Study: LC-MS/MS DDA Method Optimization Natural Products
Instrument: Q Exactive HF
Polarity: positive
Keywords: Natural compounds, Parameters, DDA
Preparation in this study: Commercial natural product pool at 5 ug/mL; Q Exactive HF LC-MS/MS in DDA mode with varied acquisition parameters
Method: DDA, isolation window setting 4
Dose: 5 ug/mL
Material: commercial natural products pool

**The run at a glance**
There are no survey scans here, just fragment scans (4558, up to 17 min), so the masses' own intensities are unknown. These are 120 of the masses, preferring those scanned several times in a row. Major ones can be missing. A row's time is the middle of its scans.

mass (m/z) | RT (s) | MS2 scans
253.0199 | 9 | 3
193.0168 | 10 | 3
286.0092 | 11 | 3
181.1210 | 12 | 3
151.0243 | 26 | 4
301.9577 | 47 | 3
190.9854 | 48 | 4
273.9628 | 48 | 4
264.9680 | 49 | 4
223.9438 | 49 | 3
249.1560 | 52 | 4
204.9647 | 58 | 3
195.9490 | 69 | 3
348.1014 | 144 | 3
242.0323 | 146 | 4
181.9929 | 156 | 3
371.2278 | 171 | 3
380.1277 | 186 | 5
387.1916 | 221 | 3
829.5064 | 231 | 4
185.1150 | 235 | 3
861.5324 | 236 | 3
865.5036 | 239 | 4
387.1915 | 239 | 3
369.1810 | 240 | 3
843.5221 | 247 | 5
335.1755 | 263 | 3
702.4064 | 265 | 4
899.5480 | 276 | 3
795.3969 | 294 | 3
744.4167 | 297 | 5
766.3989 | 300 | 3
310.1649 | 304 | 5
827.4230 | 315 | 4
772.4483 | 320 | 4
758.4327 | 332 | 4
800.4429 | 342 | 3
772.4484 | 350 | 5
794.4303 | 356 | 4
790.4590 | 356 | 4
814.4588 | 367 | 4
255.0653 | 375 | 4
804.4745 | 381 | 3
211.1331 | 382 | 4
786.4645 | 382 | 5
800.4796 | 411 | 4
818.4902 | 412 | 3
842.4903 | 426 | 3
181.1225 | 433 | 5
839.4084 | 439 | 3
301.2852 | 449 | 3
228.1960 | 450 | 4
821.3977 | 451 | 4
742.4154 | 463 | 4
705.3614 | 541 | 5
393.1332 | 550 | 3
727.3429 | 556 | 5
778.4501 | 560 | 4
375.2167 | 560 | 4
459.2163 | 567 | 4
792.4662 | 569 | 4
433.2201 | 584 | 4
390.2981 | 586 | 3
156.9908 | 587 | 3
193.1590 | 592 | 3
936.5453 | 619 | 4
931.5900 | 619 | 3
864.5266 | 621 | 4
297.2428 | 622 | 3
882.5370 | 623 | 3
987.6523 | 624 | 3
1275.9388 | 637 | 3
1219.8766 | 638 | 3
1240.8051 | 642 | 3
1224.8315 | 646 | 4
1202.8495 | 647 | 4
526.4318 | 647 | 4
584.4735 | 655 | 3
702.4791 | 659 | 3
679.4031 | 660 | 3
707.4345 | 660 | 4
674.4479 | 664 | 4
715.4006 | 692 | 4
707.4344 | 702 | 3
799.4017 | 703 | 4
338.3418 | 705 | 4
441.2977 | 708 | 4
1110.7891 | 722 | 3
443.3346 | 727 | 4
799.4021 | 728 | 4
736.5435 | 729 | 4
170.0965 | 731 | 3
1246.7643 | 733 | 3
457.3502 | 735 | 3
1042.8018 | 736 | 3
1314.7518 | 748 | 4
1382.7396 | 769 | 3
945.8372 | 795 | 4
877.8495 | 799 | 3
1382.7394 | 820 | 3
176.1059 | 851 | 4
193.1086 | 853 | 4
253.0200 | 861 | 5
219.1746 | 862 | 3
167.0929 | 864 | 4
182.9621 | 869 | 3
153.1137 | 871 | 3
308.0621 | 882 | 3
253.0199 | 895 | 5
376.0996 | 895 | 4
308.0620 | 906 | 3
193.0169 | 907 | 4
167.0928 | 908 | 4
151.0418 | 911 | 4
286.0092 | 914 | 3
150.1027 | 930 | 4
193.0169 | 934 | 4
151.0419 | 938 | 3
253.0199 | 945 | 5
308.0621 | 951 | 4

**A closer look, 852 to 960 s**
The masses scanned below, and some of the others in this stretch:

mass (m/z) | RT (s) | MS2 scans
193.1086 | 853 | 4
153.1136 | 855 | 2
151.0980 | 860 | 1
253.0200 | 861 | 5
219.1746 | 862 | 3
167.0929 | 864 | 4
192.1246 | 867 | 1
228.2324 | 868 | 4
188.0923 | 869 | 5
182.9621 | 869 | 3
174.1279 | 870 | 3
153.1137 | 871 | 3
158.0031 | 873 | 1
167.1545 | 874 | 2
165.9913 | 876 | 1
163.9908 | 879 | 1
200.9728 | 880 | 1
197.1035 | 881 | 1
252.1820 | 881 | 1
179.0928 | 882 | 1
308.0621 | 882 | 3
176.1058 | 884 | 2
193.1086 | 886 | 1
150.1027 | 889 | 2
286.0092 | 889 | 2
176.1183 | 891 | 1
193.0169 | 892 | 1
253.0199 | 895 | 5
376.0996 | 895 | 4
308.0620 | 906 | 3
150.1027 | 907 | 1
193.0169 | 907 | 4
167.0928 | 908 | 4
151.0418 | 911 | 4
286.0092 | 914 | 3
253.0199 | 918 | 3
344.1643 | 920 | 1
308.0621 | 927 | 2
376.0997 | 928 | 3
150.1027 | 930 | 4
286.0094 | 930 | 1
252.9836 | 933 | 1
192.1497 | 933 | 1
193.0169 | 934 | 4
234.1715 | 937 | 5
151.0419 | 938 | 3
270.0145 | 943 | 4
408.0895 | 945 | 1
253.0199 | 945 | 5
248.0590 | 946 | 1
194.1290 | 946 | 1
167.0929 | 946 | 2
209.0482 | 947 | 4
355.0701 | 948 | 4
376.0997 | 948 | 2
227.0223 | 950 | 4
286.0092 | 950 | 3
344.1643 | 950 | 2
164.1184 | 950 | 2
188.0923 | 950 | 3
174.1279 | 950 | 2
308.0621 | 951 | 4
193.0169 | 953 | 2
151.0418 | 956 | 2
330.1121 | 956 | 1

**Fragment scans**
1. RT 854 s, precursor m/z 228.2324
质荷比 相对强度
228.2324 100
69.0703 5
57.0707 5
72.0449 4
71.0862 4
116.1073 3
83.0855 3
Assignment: Likely formula C14H29NO ([M+H]+, ion C14H30NO+).
Structure candidates for C14H29NO [M+H]+, most likely first:
NN-Dimethyllauramide, CCCCCCCCCCCC(=O)N(C)C 0.46
Tetradecanamide, CCCCCCCCCCCCCC(N)=O 0.05
something else 0.49
Peak formulas, by exact mass:
57.0707: C4H9+
69.0703: C5H9+
71.0862: C5H11+
72.0449: C3H6NO+
83.0855: C6H11+
116.1073: C6H14NO+
228.2324: precursor

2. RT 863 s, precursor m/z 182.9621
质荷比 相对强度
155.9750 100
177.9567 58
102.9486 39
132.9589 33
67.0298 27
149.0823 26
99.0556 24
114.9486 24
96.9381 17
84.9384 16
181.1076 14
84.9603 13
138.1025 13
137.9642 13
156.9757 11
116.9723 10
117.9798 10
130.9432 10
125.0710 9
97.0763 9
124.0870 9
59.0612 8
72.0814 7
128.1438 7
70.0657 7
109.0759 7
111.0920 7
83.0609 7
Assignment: Likely inorganic or metal-containing ion.

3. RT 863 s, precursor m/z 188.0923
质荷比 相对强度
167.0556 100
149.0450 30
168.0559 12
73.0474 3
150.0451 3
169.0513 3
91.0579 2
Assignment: Likely siloxane background ion.

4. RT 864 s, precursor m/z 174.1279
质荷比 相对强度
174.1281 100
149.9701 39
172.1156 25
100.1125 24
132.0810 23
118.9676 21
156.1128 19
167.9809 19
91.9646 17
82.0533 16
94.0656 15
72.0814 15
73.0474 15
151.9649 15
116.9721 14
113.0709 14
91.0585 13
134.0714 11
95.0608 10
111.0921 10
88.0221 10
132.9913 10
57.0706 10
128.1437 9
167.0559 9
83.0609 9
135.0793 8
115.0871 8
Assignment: Ion formula C12H16N+; adduct and structure open. A better scan would help confirm this. Some main peaks are unassigned, so the spectrum may be mixed.

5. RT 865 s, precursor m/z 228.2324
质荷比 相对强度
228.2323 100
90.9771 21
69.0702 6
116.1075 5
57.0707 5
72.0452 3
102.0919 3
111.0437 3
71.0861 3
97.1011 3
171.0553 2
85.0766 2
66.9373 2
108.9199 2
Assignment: Likely formula C14H29NO ([M+H]+, ion C14H30NO+).

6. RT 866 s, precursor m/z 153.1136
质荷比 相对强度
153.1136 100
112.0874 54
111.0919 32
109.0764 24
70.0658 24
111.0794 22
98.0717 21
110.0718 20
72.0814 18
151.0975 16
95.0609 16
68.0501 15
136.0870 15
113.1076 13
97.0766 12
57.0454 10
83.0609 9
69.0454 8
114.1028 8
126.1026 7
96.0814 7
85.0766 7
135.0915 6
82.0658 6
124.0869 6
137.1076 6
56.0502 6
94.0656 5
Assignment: Ion formula C7H13N4+; adduct and structure open.
Peak formulas, by exact mass:
56.0502: C3H6N+ (loss of C4H7N3)
57.0454: C2H5N2+ (loss of C5H8N2)
68.0501: C4H6N+ (loss of C3H7N3)
69.0454: C3H5N2+ (loss of C4H8N2)
70.0658: C4H8N+ (loss of C3H5N3)
72.0814: C4H10N+ (loss of C3H3N3)
82.0658: C5H8N+ (loss of C2H5N3)
83.0609: C4H7N2+ (loss of C3H6N2)
85.0766: C4H9N2+ (loss of C3H4N2)
94.0656: C6H8N+ (loss of CH5N3)
95.0609: C5H7N2+ (loss of C2H6N2)
96.0814: C6H10N+ (loss of CH3N3)
97.0766: C5H9N2+ (loss of C2H4N2)
98.0717: C4H8N3+ (loss of C3H5N)
109.0764: C6H9N2+ (loss of CH4N2)
110.0718: C5H8N3+ (loss of C2H5N)
111.0919: C6H11N2+ (loss of CH2N2)
112.0874: C5H10N3+ (loss of C2H3N)
113.1076: C6H13N2+ (loss of CN2)
114.1028: C5H12N3+ (loss of C2HN)
124.0869: C6H10N3+ (loss of CH3N)
126.1026: C6H12N3+ (loss of HCN)
136.0870: C7H10N3+ (loss of NH3)
153.1136: precursor

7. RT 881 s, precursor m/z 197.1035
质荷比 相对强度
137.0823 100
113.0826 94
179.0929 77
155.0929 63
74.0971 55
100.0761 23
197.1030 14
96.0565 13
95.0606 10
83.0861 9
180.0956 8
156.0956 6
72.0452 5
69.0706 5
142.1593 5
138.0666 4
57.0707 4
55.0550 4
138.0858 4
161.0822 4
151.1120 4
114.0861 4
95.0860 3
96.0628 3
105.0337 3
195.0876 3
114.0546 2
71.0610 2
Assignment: Likely formula C8H12N4O2 ([M+H]+, ion C8H13N4O2+).
Peak formulas, by exact mass:
57.0707: C4H9+
69.0706: C5H9+
72.0452: C3H6NO+
83.0861: C6H11+
95.0606: C5H7N2+
96.0565: C4H6N3+
100.0761: C5H10NO+ (loss of C3H3N3O)
113.0826: C4H9N4+ (loss of C4H4O2)
137.0823: C6H9N4+ (loss of C2H4O2)
138.0666: C6H8N3O+ (loss of C2H5NO)
155.0929: C6H11N4O+ (loss of C2H2O)
179.0929: C8H11N4O+ (loss of H2O)
197.1030: precursor

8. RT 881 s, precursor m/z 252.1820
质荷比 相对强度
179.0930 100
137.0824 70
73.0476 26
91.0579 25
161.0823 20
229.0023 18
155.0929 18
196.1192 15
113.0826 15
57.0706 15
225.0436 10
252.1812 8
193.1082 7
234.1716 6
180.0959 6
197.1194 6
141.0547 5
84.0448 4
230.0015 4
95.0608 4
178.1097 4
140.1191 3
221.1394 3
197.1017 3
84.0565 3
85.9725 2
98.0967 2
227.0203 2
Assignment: Likely formula C12H21N5O ([M+H]+, ion C12H22N5O+).
Peak formulas, by exact mass:
57.0706: C4H9+
84.0448: C4H6NO+
113.0826: C4H9N4+
137.0824: C6H9N4+
155.0929: C6H11N4O+ (loss of C6H11N)
179.0930: C8H11N4O+ (loss of C4H11N)
193.1082: C9H13N4O+ (loss of C3H9N)
196.1192: C8H14N5O+ (loss of C4H8)
234.1716: C12H20N5+ (loss of H2O)
252.1812: precursor

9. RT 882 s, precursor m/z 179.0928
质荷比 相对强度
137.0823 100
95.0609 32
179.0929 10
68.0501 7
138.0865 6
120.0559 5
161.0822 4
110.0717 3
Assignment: Ion formula C8H11N4O+; adduct and structure open.
Peak formulas, by exact mass:
68.0501: C4H6N+
95.0609: C5H7N2+ (loss of C3H4N2O)
120.0559: C6H6N3+ (loss of C2H5NO)
137.0823: C6H9N4+ (loss of C2H2O)
179.0929: precursor

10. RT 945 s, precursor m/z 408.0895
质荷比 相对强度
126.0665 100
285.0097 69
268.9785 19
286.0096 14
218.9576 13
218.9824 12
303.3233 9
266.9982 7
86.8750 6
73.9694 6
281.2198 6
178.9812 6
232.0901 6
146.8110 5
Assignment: Likely siloxane background ion.

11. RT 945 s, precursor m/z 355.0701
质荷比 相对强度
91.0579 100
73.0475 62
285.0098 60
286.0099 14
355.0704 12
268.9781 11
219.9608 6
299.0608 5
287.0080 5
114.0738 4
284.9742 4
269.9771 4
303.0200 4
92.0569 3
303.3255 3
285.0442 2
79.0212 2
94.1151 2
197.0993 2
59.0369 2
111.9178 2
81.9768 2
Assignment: Likely siloxane background ion.

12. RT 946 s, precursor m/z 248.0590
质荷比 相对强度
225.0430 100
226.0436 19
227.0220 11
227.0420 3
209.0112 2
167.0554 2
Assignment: Likely siloxane background ion.

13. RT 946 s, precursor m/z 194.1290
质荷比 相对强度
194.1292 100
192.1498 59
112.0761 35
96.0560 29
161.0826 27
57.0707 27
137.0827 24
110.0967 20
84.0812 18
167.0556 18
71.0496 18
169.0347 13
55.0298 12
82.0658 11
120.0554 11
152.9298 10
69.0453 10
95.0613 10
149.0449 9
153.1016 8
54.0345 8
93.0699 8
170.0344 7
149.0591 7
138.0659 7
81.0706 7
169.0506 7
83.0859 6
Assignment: Ion formula C10H16N3O+; adduct and structure open. A better scan would help confirm this.
Peak formulas, by exact mass:
54.0345: C3H4N+
55.0298: C2H3N2+
57.0707: C4H9+
69.0453: C3H5N2+
71.0496: C4H7O+
81.0706: C6H9+
82.0658: C5H8N+
83.0859: C6H11+
84.0812: C5H10N+
93.0699: C7H9+
95.0613: C5H7N2+ (loss of C5H9NO)
96.0560: C4H6N3+ (loss of C6H10O)
110.0967: C7H12N+ (loss of C3H4N2O)
112.0761: C6H10NO+ (loss of C4H6N2)
120.0554: C6H6N3+ (loss of C4H10O)
137.0827: C8H11NO+•
138.0659: C6H8N3O+ (loss of C4H8)
153.1016: C8H13N2O+ (loss of C2H3N)
194.1292: precursor

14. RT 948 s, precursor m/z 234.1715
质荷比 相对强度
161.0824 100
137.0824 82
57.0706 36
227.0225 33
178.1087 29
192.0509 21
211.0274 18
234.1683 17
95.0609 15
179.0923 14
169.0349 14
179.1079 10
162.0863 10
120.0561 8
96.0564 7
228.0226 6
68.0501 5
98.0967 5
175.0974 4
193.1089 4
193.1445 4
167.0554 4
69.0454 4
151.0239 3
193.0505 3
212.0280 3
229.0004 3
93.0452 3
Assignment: Likely formula C12H19N5 ([M+H]+, ion C12H20N5+).
Peak formulas, by exact mass:
57.0706: C4H9+
68.0501: C4H6N+
69.0454: C3H5N2+
95.0609: C5H7N2+
96.0564: C4H6N3+
98.0967: C6H12N+
120.0561: C6H6N3+
137.0824: C6H9N4+ (loss of C6H11N)
161.0824: C8H9N4+ (loss of C4H11N)
175.0974: C9H11N4+ (loss of C3H9N)
178.1087: C8H12N5+ (loss of C4H8)
193.1445: C10H17N4+ (loss of C2H3N)

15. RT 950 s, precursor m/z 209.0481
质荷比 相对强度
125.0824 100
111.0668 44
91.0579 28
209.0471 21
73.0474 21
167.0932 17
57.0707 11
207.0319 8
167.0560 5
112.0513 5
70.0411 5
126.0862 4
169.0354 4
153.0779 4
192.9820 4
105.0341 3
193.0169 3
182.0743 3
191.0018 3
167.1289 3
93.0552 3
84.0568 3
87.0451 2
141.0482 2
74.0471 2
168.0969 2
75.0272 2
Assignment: Likely metal adduct ion. A better scan would help confirm this.

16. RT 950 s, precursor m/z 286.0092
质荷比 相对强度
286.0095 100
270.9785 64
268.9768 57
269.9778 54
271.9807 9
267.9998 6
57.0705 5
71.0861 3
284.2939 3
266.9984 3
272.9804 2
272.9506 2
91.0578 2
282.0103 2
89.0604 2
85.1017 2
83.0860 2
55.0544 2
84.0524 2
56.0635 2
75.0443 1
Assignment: Likely inorganic or metal-containing ion.

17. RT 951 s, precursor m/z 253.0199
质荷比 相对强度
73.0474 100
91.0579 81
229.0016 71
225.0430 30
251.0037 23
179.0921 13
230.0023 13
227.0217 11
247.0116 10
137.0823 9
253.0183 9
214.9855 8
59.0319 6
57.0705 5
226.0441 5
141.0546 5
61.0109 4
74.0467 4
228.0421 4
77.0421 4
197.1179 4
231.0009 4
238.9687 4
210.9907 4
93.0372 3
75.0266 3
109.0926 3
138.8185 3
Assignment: Reads as iron adduct ion (FeC7H17O4S+).

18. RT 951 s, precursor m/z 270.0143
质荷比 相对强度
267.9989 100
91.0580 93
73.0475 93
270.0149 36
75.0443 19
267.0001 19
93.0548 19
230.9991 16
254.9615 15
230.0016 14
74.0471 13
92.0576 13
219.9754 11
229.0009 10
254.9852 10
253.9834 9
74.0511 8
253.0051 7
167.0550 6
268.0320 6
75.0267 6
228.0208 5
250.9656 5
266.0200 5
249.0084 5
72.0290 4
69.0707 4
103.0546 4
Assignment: Likely siloxane background ion. A better scan would help confirm this.

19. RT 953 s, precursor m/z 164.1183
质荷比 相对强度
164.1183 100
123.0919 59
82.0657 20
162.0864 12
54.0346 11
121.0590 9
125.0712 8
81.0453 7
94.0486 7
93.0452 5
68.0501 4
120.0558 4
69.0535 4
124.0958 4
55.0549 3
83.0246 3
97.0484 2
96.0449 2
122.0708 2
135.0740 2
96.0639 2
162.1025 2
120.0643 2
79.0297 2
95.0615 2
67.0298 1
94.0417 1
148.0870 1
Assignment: Best ion formula, uncertain: C9H14N3+.
Peak formulas, by exact mass:
54.0346: C3H4N+
55.0549: C4H7+
68.0501: C4H6N+ (loss of C5H8N2)
81.0453: C4H5N2+ (loss of C5H9N)
82.0657: C5H8N+ (loss of C4H6N2)
93.0452: C5H5N2+ (loss of C4H9N)
120.0558: C6H6N3+ (loss of C3H8)
123.0919: C7H11N2+ (loss of C2H3N)
164.1183: precursor

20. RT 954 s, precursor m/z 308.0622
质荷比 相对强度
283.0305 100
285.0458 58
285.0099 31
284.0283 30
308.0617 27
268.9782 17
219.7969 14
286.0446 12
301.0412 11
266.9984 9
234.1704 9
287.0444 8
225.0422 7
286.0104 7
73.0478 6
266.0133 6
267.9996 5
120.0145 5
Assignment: Likely metal adduct ion.

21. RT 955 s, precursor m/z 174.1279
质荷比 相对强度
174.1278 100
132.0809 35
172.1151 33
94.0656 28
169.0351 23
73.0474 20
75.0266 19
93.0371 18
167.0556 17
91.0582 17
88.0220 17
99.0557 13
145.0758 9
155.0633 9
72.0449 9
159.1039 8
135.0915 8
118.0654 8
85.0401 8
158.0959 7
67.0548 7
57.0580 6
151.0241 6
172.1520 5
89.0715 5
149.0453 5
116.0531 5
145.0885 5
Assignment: Likely formula C12H15N ([M+H]+, ion C12H16N+).

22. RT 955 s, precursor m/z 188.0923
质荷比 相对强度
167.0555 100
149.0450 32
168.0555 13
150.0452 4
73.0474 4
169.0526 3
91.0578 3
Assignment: Likely siloxane background ion.

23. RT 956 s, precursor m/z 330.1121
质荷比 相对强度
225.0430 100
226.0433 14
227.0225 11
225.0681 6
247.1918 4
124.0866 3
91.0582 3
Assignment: Likely siloxane background ion.

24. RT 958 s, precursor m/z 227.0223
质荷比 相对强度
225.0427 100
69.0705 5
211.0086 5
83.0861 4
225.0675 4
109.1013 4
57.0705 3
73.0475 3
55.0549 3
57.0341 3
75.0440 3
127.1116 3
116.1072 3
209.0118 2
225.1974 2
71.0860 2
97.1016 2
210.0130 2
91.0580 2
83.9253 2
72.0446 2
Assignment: Likely siloxane background ion.

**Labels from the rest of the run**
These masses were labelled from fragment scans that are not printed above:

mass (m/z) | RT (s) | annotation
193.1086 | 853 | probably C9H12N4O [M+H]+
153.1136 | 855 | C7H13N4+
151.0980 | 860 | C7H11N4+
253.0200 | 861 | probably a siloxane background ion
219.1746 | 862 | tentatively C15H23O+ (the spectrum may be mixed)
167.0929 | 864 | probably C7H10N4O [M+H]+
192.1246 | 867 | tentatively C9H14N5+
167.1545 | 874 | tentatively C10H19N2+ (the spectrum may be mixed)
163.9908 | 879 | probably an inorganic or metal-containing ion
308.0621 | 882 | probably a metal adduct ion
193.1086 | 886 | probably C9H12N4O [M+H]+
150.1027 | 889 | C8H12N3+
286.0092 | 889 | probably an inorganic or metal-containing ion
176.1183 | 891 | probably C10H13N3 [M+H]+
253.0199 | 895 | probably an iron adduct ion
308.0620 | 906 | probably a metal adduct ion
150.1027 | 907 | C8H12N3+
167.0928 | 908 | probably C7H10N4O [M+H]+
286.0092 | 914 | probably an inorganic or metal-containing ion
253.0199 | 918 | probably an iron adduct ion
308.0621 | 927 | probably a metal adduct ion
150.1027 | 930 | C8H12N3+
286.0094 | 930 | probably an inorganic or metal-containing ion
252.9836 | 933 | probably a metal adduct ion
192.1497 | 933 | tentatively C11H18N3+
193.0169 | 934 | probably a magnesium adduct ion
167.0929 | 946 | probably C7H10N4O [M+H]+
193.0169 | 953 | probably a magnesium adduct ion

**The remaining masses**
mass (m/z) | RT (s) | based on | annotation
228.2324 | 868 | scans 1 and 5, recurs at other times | probably C14H29NO [M+H]+ (perhaps background, or a peak's tail)
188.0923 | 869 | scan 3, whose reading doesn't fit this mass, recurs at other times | unknown (perhaps background, or a peak's tail)
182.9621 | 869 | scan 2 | probably an inorganic or metal-containing ion
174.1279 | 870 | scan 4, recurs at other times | probably C12H16N+ (the spectrum may be mixed) (perhaps background, or a peak's tail)
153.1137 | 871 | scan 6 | C7H13N4+
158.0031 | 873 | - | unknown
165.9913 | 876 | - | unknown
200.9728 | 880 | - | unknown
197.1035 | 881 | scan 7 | probably C8H12N4O2 [M+H]+
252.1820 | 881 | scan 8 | probably C12H21N5O [M+H]+
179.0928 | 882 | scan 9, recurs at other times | C8H11N4O+ (perhaps background, or a peak's tail)
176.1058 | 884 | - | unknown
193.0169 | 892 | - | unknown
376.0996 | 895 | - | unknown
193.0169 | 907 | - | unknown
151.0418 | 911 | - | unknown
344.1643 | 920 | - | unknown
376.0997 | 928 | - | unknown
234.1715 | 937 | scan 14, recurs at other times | probably C12H19N5 [M+H]+ (perhaps background, or a peak's tail)
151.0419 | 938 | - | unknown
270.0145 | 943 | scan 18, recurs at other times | probably a siloxane background ion (perhaps background, or a peak's tail)
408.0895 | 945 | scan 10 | probably a siloxane background ion
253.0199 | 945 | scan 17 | probably an iron adduct ion
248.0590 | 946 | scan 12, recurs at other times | probably a siloxane background ion (perhaps background, or a peak's tail)
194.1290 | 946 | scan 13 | probably C10H16N3O+
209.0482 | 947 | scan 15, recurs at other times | probably a metal adduct ion (perhaps background, or a peak's tail)
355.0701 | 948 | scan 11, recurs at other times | probably a siloxane background ion (perhaps background, or a peak's tail)
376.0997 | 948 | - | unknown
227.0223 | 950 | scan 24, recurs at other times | probably a siloxane background ion (perhaps background, or a peak's tail)
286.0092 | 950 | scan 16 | probably an inorganic or metal-containing ion
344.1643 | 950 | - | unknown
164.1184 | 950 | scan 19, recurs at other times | tentatively C9H14N3+ (perhaps background, or a peak's tail)
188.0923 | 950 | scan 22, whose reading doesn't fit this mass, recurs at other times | unknown (perhaps background, or a peak's tail)
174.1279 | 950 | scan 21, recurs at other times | probably C12H15N [M+H]+ (perhaps background, or a peak's tail)
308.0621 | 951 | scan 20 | probably a metal adduct ion
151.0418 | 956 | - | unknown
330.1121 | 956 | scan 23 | probably a siloxane background ion